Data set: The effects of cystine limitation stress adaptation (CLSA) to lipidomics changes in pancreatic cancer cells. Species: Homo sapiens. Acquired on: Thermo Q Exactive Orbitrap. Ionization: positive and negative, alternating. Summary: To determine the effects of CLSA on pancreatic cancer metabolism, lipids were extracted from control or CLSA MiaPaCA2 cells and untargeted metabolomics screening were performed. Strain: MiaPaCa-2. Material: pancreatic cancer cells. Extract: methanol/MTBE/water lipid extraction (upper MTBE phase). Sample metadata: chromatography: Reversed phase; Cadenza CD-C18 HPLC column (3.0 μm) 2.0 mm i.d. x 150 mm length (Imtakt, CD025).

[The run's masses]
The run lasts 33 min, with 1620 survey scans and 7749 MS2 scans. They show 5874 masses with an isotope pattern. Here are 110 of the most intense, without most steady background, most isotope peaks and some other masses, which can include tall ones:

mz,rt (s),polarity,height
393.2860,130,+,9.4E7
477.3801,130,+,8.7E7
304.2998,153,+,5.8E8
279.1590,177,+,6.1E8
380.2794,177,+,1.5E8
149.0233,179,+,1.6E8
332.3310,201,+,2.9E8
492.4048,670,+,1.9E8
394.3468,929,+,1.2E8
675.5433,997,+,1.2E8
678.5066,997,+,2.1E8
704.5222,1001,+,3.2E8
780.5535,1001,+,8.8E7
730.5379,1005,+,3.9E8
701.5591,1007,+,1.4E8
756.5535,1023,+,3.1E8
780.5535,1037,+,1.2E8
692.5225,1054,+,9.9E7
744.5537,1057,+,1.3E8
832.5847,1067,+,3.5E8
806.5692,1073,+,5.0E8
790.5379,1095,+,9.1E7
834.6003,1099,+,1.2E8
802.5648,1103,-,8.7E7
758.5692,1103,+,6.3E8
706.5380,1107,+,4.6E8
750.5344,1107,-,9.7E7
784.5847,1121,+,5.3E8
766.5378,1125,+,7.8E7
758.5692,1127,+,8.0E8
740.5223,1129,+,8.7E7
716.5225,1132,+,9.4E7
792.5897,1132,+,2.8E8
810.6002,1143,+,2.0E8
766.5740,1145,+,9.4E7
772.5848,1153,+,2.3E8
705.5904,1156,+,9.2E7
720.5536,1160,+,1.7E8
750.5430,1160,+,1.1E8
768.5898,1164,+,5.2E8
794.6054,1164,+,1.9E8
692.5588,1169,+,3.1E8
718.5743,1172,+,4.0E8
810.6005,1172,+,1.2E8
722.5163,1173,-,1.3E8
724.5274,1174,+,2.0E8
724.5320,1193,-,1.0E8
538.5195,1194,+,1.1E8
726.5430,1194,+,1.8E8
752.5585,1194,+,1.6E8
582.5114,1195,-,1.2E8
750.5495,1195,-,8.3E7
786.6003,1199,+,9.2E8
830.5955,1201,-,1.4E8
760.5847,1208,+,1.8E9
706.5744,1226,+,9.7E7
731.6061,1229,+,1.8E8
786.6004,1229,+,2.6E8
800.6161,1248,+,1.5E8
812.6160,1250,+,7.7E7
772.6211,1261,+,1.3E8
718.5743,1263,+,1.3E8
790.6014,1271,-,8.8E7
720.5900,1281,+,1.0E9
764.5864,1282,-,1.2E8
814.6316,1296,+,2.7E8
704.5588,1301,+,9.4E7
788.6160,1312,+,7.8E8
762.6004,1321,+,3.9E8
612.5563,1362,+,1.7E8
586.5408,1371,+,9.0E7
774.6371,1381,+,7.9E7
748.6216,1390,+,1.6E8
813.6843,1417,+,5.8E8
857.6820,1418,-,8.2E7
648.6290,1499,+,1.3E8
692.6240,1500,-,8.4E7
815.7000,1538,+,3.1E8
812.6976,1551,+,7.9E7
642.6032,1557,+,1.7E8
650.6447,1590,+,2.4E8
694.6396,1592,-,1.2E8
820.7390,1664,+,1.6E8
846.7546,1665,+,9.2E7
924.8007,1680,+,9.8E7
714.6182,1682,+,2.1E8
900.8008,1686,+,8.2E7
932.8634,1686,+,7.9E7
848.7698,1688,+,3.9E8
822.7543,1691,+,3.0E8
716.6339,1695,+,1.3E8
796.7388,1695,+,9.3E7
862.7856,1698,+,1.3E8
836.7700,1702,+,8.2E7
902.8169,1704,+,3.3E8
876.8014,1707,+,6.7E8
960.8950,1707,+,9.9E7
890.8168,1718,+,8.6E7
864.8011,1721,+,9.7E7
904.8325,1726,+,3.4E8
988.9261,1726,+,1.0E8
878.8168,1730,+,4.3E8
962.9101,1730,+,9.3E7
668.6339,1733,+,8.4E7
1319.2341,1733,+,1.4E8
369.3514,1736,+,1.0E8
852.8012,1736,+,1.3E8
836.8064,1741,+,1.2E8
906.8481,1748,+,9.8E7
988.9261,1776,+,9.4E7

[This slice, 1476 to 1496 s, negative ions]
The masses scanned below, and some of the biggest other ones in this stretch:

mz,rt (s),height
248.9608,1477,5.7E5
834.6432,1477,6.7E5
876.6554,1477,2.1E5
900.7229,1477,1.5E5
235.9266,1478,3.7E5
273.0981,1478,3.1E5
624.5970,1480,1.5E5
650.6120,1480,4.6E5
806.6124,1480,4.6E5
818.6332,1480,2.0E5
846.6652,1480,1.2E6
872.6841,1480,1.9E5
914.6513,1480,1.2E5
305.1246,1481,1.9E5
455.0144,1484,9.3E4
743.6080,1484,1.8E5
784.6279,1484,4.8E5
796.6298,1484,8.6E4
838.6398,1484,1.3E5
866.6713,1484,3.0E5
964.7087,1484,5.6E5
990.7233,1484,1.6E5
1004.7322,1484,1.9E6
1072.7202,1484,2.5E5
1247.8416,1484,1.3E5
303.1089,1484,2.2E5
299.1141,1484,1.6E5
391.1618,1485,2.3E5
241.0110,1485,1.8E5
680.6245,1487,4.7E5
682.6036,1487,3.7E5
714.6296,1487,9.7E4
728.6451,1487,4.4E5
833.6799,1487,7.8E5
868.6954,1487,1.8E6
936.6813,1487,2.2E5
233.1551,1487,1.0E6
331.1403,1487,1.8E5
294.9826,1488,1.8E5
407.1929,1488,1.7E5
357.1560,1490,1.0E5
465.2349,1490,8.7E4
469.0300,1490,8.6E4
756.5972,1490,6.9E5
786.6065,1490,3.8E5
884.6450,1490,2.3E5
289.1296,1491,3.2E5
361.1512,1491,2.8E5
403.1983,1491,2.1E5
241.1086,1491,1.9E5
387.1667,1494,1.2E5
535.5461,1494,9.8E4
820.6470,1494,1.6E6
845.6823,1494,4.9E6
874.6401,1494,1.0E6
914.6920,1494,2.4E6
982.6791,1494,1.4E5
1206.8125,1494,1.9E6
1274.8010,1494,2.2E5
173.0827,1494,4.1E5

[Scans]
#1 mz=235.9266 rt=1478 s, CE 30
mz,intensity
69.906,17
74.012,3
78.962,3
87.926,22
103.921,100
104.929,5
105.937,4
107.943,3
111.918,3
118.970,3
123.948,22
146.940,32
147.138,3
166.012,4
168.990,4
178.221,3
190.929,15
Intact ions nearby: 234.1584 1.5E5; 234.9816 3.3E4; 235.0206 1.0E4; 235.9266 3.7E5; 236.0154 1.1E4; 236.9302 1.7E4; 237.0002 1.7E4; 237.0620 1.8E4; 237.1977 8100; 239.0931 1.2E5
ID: Reads as inorganic or metal-containing ion. Estimated probability 0.80.

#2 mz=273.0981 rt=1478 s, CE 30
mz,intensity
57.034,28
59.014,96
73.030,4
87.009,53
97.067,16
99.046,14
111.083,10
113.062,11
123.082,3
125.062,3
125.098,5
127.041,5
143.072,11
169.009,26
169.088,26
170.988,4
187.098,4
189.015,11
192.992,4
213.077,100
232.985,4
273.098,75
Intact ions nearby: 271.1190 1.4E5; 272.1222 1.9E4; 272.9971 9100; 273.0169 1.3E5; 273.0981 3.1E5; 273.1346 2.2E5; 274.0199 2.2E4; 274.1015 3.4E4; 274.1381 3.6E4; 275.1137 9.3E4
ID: Composition C12H17O7-; not identified further. Estimated probability 0.99.
Assigned peaks: 273.098: C12H17O7- (precursor); 213.077: C10H13O5- (loss of C2H4O2); 169.088: C9H13O3-; 143.072: C7H11O3-; 125.098: C8H13O-; 113.062: C6H9O2-; 99.046: C5H7O2-; 97.067: C6H9O-; 87.009: C3H3O3-; 73.030: C3H5O2-; 59.014: C2H3O2-; 57.034: C3H5O-

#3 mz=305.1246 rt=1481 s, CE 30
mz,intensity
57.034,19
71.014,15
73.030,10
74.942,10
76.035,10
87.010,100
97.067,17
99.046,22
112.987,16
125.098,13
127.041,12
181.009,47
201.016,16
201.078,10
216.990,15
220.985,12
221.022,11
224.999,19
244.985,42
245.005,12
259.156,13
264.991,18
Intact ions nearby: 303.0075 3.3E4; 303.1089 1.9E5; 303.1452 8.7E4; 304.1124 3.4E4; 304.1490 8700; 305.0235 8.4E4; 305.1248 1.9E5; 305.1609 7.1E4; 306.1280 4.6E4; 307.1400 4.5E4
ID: Best ion formula, uncertain: C13H21O8-. This ion alone may not settle the call.

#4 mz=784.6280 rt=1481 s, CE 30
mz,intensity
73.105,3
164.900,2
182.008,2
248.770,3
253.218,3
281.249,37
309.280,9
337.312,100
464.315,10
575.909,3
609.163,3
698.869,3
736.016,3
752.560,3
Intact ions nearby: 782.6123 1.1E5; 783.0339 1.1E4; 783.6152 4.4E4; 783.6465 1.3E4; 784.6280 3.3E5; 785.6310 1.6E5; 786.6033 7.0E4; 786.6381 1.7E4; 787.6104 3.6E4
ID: Likely formula C45H88NO7P ([M-H]-, ion C45H87NO7P-). Estimated probability 0.94.
Assigned peaks: 464.315: C23H47NO6P-; 337.312: C22H41O2-; 309.280: C20H37O2-; 281.249: C18H33O2-

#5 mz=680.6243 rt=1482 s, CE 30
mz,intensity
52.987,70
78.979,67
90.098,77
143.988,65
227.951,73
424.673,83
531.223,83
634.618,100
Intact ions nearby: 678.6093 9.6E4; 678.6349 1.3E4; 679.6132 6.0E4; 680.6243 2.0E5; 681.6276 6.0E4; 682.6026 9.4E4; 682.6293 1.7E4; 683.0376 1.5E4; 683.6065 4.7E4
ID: Reads as inorganic or metal-containing ion. Estimated probability 0.65.

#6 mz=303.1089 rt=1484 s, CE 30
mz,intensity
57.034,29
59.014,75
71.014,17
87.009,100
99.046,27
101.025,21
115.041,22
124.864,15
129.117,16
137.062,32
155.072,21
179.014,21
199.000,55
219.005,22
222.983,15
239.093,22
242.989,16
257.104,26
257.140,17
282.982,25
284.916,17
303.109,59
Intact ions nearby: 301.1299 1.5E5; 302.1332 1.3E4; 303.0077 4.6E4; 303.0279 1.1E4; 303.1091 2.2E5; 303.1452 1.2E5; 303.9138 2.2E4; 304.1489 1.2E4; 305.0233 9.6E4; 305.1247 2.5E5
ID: Composition C13H19O8-; not identified further. Estimated probability 0.96.
Assigned peaks: 303.109: C13H19O8- (precursor); 257.104: C12H17O6- (loss of CH2O2); 239.093: C12H15O5- (loss of CH2O2 + H2O); 155.072: C8H11O3-; 137.062: C8H9O2-; 115.041: C5H7O3-; 101.025: C4H5O3-; 99.046: C5H7O2-; 87.009: C3H3O3-; 71.014: C3H3O2-; 59.014: C2H3O2-; 57.034: C3H5O-

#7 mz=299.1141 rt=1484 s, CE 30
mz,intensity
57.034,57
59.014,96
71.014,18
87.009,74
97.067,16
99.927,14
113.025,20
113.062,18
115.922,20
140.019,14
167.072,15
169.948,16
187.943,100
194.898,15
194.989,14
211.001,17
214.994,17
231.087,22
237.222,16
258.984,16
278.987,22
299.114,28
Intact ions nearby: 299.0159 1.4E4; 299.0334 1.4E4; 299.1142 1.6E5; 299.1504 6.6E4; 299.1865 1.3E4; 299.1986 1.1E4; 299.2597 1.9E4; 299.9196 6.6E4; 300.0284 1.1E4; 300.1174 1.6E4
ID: Composition C14H19O7-; not identified further. A better scan would help confirm this. Estimated probability 0.90.
Assigned peaks: 299.114: C14H19O7- (precursor); 231.087: C10H15O6- (loss of C4H4O); 167.072: C9H11O3-; 113.062: C6H9O2-; 113.025: C5H5O3-; 97.067: C6H9O-; 87.009: C3H3O3-; 71.014: C3H3O2-; 59.014: C2H3O2-; 57.034: C3H5O-

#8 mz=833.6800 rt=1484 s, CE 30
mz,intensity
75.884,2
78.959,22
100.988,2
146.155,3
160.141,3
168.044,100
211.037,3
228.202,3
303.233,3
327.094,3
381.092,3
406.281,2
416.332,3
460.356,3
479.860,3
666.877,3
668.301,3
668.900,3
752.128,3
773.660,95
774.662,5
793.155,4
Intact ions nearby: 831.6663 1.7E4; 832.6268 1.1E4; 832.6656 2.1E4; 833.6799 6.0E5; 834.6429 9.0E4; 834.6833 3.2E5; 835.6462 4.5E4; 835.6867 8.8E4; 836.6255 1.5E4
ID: [M+HCOO]- of SM 40:0;O2, C45H93N2O6P (rule-based lipid annotation).
Assigned peaks: 168.044: C4H11NO4P-; 78.959: O3P-

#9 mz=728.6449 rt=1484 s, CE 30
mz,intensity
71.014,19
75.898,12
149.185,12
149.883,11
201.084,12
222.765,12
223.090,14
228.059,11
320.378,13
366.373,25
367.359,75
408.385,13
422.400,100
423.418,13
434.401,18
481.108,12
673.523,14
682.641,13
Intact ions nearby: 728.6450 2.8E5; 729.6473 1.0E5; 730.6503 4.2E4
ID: Losses from the precursor: CH2O2 to 682.641. Small ions: 71.014 C3H3O2-.

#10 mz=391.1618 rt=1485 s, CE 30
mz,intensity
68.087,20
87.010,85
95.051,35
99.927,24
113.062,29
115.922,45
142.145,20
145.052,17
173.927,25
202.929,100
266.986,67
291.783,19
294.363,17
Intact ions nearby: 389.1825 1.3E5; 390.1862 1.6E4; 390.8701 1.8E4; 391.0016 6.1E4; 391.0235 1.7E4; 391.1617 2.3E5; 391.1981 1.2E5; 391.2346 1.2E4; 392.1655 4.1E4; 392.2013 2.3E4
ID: Best ion formula, uncertain: C17H27O10-. This ion alone may not settle the call. Some main peaks are unassigned, so the spectrum may be mixed. The spectrum may be mixed.

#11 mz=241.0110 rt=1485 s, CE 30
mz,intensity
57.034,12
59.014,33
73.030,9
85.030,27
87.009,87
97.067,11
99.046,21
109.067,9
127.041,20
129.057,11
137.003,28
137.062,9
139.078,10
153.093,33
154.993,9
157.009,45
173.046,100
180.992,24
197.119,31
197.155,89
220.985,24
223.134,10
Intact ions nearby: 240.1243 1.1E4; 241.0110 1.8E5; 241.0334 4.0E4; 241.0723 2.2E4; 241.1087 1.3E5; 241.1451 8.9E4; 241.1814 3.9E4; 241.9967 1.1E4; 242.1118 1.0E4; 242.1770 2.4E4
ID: Small ions: 87.009 C3H3O3-, 85.030 C4H5O2-, 73.030 C3H5O2-, 59.014 C2H3O2-, 57.034 C3H5O-. The spectrum may be mixed.

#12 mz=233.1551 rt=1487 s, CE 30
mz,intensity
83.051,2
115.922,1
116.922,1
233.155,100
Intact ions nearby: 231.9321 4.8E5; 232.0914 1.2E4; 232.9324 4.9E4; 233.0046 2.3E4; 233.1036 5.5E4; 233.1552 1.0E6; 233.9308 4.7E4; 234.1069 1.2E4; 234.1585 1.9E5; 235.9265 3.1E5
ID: Composition C15H21O2-; not identified further. Estimated probability 0.92.
Assigned peaks: 233.155: C15H21O2- (precursor); 83.051: C5H7O-

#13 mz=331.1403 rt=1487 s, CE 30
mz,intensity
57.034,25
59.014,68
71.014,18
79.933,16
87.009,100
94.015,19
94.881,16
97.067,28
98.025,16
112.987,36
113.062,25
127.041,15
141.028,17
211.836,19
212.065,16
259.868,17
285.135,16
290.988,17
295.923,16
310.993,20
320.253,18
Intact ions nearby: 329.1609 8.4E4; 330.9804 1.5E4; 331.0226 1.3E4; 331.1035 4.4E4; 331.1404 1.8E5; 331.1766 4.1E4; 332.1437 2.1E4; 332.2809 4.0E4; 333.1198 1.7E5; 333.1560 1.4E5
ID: Best ion formula, uncertain: C15H23O8-.

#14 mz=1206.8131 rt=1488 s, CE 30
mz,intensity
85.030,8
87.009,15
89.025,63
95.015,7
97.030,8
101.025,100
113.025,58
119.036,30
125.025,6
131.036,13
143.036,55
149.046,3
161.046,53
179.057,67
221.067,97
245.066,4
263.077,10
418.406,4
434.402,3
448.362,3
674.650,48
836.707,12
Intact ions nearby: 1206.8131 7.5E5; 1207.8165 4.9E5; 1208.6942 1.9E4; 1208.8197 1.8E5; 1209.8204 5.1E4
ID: Likely formula C62H115NO18 ([M+HCOO]-, ion C63H116NO20-). Estimated probability 0.94. Likely class: Sphingolipids.
Assigned peaks: 418.406: C28H52NO-; 263.077: C10H15O8-; 245.066: C10H13O7-; 221.067: C8H13O7-; 179.057: C6H11O6-; 161.046: C6H9O5-; 143.036: C6H7O4-; 131.036: C5H7O4-; 125.025: C6H5O3-; 119.036: C4H7O4-; 113.025: C5H5O3-; 101.025: C4H5O3-; 97.030: C5H5O2-; 95.015: C5H3O2-; 89.025: C3H5O3-; 87.009: C3H3O3-; 85.030: C4H5O2-
Ranked candidates for C62H115NO18 [M+HCOO]-: CCCCCCCCC=CCCCCCCCCCCCCCCCC(=O)NC(COC1OC(CO)C(OC2OC(CO)C(OC3OC(CO)C(O)C(O)C3O)C(O)C2O)C(O)C1O)C(O)C=CCCCCCCCCCCCCC (0.10); CCCCCCCCC=CCCCCCCCC(=O)NC(COC1OC(CO)C(OC2OC(CO)C(OC3OC(CO)C(O)C(O)C3O)C(O)C2O)C(O)C1O)C(O)C=CCCCCCCCCCCCCCCCCCCCCC (0.07); iGb3Cer d18:1/26:1, CCCCCCCCC=CCCCCCCCCCCCCCCCC(=O)NC(COC1OC(CO)C(OC2OC(CO)C(O)C(OC3OC(CO)C(O)C(O)C3O)C2O)C(O)C1O)C(O)C=CCCCCCCCCCCCCC (0.06); CCCCCCCC=CCCCCCCCC(=O)NC(COC1OC(CO)C(OC2OC(CO)C(OC3OC(CO)C(O)C(O)C3O)C(O)C2O)C(O)C1O)C(O)C=CCCCCCCCCCCCCCCCCCCCCCC (0.05); CCCCCCCCCC=CCCCCCCCC(=O)NC(COC1OC(CO)C(OC2OC(CO)C(OC3OC(CO)C(O)C(O)C3O)C(O)C2O)C(O)C1O)C(O)C=CCCCCCCCCCCCCCCCCCCCC (0.05); something else (0.67)

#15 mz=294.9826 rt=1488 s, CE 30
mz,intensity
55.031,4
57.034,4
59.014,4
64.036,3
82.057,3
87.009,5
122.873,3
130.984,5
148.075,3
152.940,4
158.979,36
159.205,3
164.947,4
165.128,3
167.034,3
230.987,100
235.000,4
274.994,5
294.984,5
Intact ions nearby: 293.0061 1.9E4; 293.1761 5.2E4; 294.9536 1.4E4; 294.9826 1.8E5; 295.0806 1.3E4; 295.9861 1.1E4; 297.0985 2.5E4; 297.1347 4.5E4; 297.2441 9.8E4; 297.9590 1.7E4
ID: Reads as inorganic or metal-containing ion. Estimated probability 0.80.

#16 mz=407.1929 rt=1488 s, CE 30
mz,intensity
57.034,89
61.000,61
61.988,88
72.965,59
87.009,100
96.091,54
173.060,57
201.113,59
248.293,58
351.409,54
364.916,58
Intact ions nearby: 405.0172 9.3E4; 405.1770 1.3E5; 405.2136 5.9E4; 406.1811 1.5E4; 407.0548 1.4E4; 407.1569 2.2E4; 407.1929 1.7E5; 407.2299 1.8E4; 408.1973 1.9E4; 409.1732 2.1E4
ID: Best ion formula, uncertain: C18H31O10-. Some main peaks are unassigned, so the spectrum may be mixed.

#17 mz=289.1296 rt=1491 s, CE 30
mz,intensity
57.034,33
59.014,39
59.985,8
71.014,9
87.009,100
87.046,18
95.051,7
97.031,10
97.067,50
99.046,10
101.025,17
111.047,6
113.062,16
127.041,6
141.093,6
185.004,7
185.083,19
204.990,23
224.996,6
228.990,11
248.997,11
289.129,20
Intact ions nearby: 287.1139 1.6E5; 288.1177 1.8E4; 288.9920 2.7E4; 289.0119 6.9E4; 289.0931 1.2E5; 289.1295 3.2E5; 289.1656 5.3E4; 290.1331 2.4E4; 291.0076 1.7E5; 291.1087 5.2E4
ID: Best ion formula, uncertain: C13H21O7-. Estimated probability 0.72.
Assigned peaks: 289.129: C13H21O7- (precursor); 185.083: C9H13O4-; 141.093: C8H13O2-; 113.062: C6H9O2-; 101.025: C4H5O3-; 97.031: C5H5O2-; 95.051: C6H7O-; 87.046: C4H7O2-; 87.009: C3H3O3-; 71.014: C3H3O2-; 59.014: C2H3O2-; 57.034: C3H5O-

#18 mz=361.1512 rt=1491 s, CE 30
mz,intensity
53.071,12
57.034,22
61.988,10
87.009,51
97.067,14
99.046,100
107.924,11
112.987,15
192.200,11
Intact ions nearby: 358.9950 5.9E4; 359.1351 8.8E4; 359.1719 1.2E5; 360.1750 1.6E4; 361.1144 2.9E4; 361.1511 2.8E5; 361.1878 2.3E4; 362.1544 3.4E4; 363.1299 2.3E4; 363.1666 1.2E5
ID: Small ions: 87.009 C3H3O3-, 57.034 C3H5O-.

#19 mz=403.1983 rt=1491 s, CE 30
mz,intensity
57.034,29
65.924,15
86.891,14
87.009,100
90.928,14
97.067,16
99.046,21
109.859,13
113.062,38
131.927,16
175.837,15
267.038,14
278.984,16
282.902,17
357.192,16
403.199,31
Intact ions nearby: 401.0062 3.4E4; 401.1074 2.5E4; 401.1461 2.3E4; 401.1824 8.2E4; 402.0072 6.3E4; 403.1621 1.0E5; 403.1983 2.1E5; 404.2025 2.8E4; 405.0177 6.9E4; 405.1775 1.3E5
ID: Losses from the precursor: CH2O2 to 357.192. Small ions: 87.009 C3H3O3-, 57.034 C3H5O-.

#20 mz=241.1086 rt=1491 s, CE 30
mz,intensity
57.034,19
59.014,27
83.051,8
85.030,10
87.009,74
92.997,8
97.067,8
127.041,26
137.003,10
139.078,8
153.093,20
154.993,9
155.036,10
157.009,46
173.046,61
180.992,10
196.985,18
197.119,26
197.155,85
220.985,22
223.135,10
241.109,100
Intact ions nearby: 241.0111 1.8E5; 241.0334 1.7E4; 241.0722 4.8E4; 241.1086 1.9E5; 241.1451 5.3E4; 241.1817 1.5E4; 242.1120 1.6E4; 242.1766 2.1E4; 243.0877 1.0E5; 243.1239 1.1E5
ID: Best ion formula, uncertain: C12H17O5-. This ion alone may not settle the call. Estimated probability 0.71. The spectrum may be mixed.
Assigned peaks: 241.109: C12H17O5- (precursor); 197.119: C11H17O3- (loss of CO2); 173.046: C7H9O5- (loss of C5H8); 155.036: C7H7O4- (loss of C5H10O); 153.093: C9H13O2- (loss of C3H4O3); 127.041: C6H7O3-; 87.009: C3H3O3-; 85.030: C4H5O2-; 83.051: C5H7O-; 59.014: C2H3O2-; 57.034: C3H5O-

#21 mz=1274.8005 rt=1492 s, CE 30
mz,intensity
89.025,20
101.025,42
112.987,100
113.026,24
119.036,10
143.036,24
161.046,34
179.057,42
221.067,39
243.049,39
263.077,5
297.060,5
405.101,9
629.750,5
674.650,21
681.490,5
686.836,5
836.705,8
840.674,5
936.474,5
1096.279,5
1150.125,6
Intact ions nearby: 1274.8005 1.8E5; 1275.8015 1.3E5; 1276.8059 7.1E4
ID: Appears at about the same time as scan 14, and together they fit one molecule, C62H115NO18, as [M+HCOO]- there and [M+HCOO+HCOONa]- here. That would make the ion C64H117NNaO22-.
Assigned peaks: 405.101: C14H22NaO12-; 297.060: C11H14NaO8-; 263.077: C10H15O8-; 243.049: C8H12NaO7-; 221.067: C8H13O7-; 179.057: C6H11O6-; 161.046: C6H9O5-; 143.036: C6H7O4-; 119.036: C4H7O4-; 113.026: C6H4NNa-•; 101.025: C4H5O3-; 89.025: C3H5O3-

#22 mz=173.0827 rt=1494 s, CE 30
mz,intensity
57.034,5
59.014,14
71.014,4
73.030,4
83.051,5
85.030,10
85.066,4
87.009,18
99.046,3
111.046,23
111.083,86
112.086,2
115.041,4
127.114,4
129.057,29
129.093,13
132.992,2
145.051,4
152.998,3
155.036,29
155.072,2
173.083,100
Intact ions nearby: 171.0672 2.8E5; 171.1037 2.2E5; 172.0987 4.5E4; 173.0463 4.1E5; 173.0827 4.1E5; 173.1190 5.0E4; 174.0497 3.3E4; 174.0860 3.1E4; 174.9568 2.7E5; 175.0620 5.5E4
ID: Composition C8H13O4-; not identified further. Estimated probability 0.90.
Assigned peaks: 173.083: C8H13O4- (precursor); 145.051: C6H9O4- (loss of C2H4); 129.093: C7H13O2- (loss of CO2); 129.057: C6H9O3- (loss of C2H4O); 115.041: C5H7O3- (loss of C3H6O); 111.083: C7H11O- (loss of CH2O3); 111.046: C6H7O2- (loss of C2H6O2); 87.009: C3H3O3- (loss of C5H10O); 85.066: C5H9O- (loss of C3H4O3); 85.030: C4H5O2- (loss of C4H8O2); 83.051: C5H7O- (loss of C3H6O3); 73.030: C3H5O2-; 71.014: C3H3O2-; 59.014: C2H3O2-; 57.034: C3H5O-

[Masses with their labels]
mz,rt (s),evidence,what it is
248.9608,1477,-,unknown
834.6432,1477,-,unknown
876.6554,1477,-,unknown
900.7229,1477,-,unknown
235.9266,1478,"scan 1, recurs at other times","probably an inorganic or metal-containing ion (perhaps background, or a peak's tail)"
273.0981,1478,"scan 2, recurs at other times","C12H17O7- (perhaps background, or a peak's tail)"
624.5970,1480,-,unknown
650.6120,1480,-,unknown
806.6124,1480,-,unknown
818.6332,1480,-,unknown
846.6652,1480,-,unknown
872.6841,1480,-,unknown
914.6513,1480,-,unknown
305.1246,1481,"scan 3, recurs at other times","tentatively C13H21O8- (perhaps background, or a peak's tail)"
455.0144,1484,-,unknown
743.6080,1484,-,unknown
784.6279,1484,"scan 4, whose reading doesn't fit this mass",unknown
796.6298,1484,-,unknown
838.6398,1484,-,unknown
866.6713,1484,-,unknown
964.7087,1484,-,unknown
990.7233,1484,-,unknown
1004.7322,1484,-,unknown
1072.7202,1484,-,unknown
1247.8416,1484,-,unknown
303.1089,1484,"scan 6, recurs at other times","C13H19O8- (perhaps background, or a peak's tail)"
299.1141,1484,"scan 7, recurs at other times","probably C14H19O7- (perhaps background, or a peak's tail)"
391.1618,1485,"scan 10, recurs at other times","tentatively C17H27O10- (the spectrum may be mixed) (perhaps background, or a peak's tail)"
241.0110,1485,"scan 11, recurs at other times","unknown (perhaps background, or a peak's tail)"
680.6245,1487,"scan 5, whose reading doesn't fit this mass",unknown
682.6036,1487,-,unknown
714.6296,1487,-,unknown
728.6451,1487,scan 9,unknown
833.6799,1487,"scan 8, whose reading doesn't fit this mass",unknown
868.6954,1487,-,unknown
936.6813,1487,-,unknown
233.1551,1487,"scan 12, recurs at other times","C15H21O2- (perhaps background, or a peak's tail)"
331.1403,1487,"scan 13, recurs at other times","tentatively C15H23O8- (perhaps background, or a peak's tail)"
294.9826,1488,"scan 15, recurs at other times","probably an inorganic or metal-containing ion (perhaps background, or a peak's tail)"
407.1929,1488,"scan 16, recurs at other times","tentatively C18H31O10- (the spectrum may be mixed) (perhaps background, or a peak's tail)"
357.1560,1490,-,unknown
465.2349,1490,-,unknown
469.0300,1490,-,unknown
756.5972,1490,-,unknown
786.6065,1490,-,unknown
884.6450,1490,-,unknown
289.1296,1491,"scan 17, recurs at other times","tentatively C13H21O7- (perhaps background, or a peak's tail)"
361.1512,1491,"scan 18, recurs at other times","unknown (perhaps background, or a peak's tail)"
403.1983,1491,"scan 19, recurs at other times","unknown (perhaps background, or a peak's tail)"
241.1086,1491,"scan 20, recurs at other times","tentatively C12H17O5- (the spectrum may be mixed) (perhaps background, or a peak's tail)"
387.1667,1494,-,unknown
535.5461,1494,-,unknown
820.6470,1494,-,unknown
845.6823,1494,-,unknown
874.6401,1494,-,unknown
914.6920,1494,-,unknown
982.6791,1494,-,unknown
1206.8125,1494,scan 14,probably C62H115NO18 [M+HCOO]-
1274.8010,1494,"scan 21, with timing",probably [M+HCOO+HCOONa]- of the molecule that gives 1206.8125 (C62H115NO18)
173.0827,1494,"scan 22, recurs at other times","C8H13O4- (perhaps background, or a peak's tail)"

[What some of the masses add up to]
- At 1494 s, 2 masses probably come from one molecule, C62H115NO18: 1206.8125 [M+HCOO]- and 1274.8010 [M+HCOO+HCOONa]-.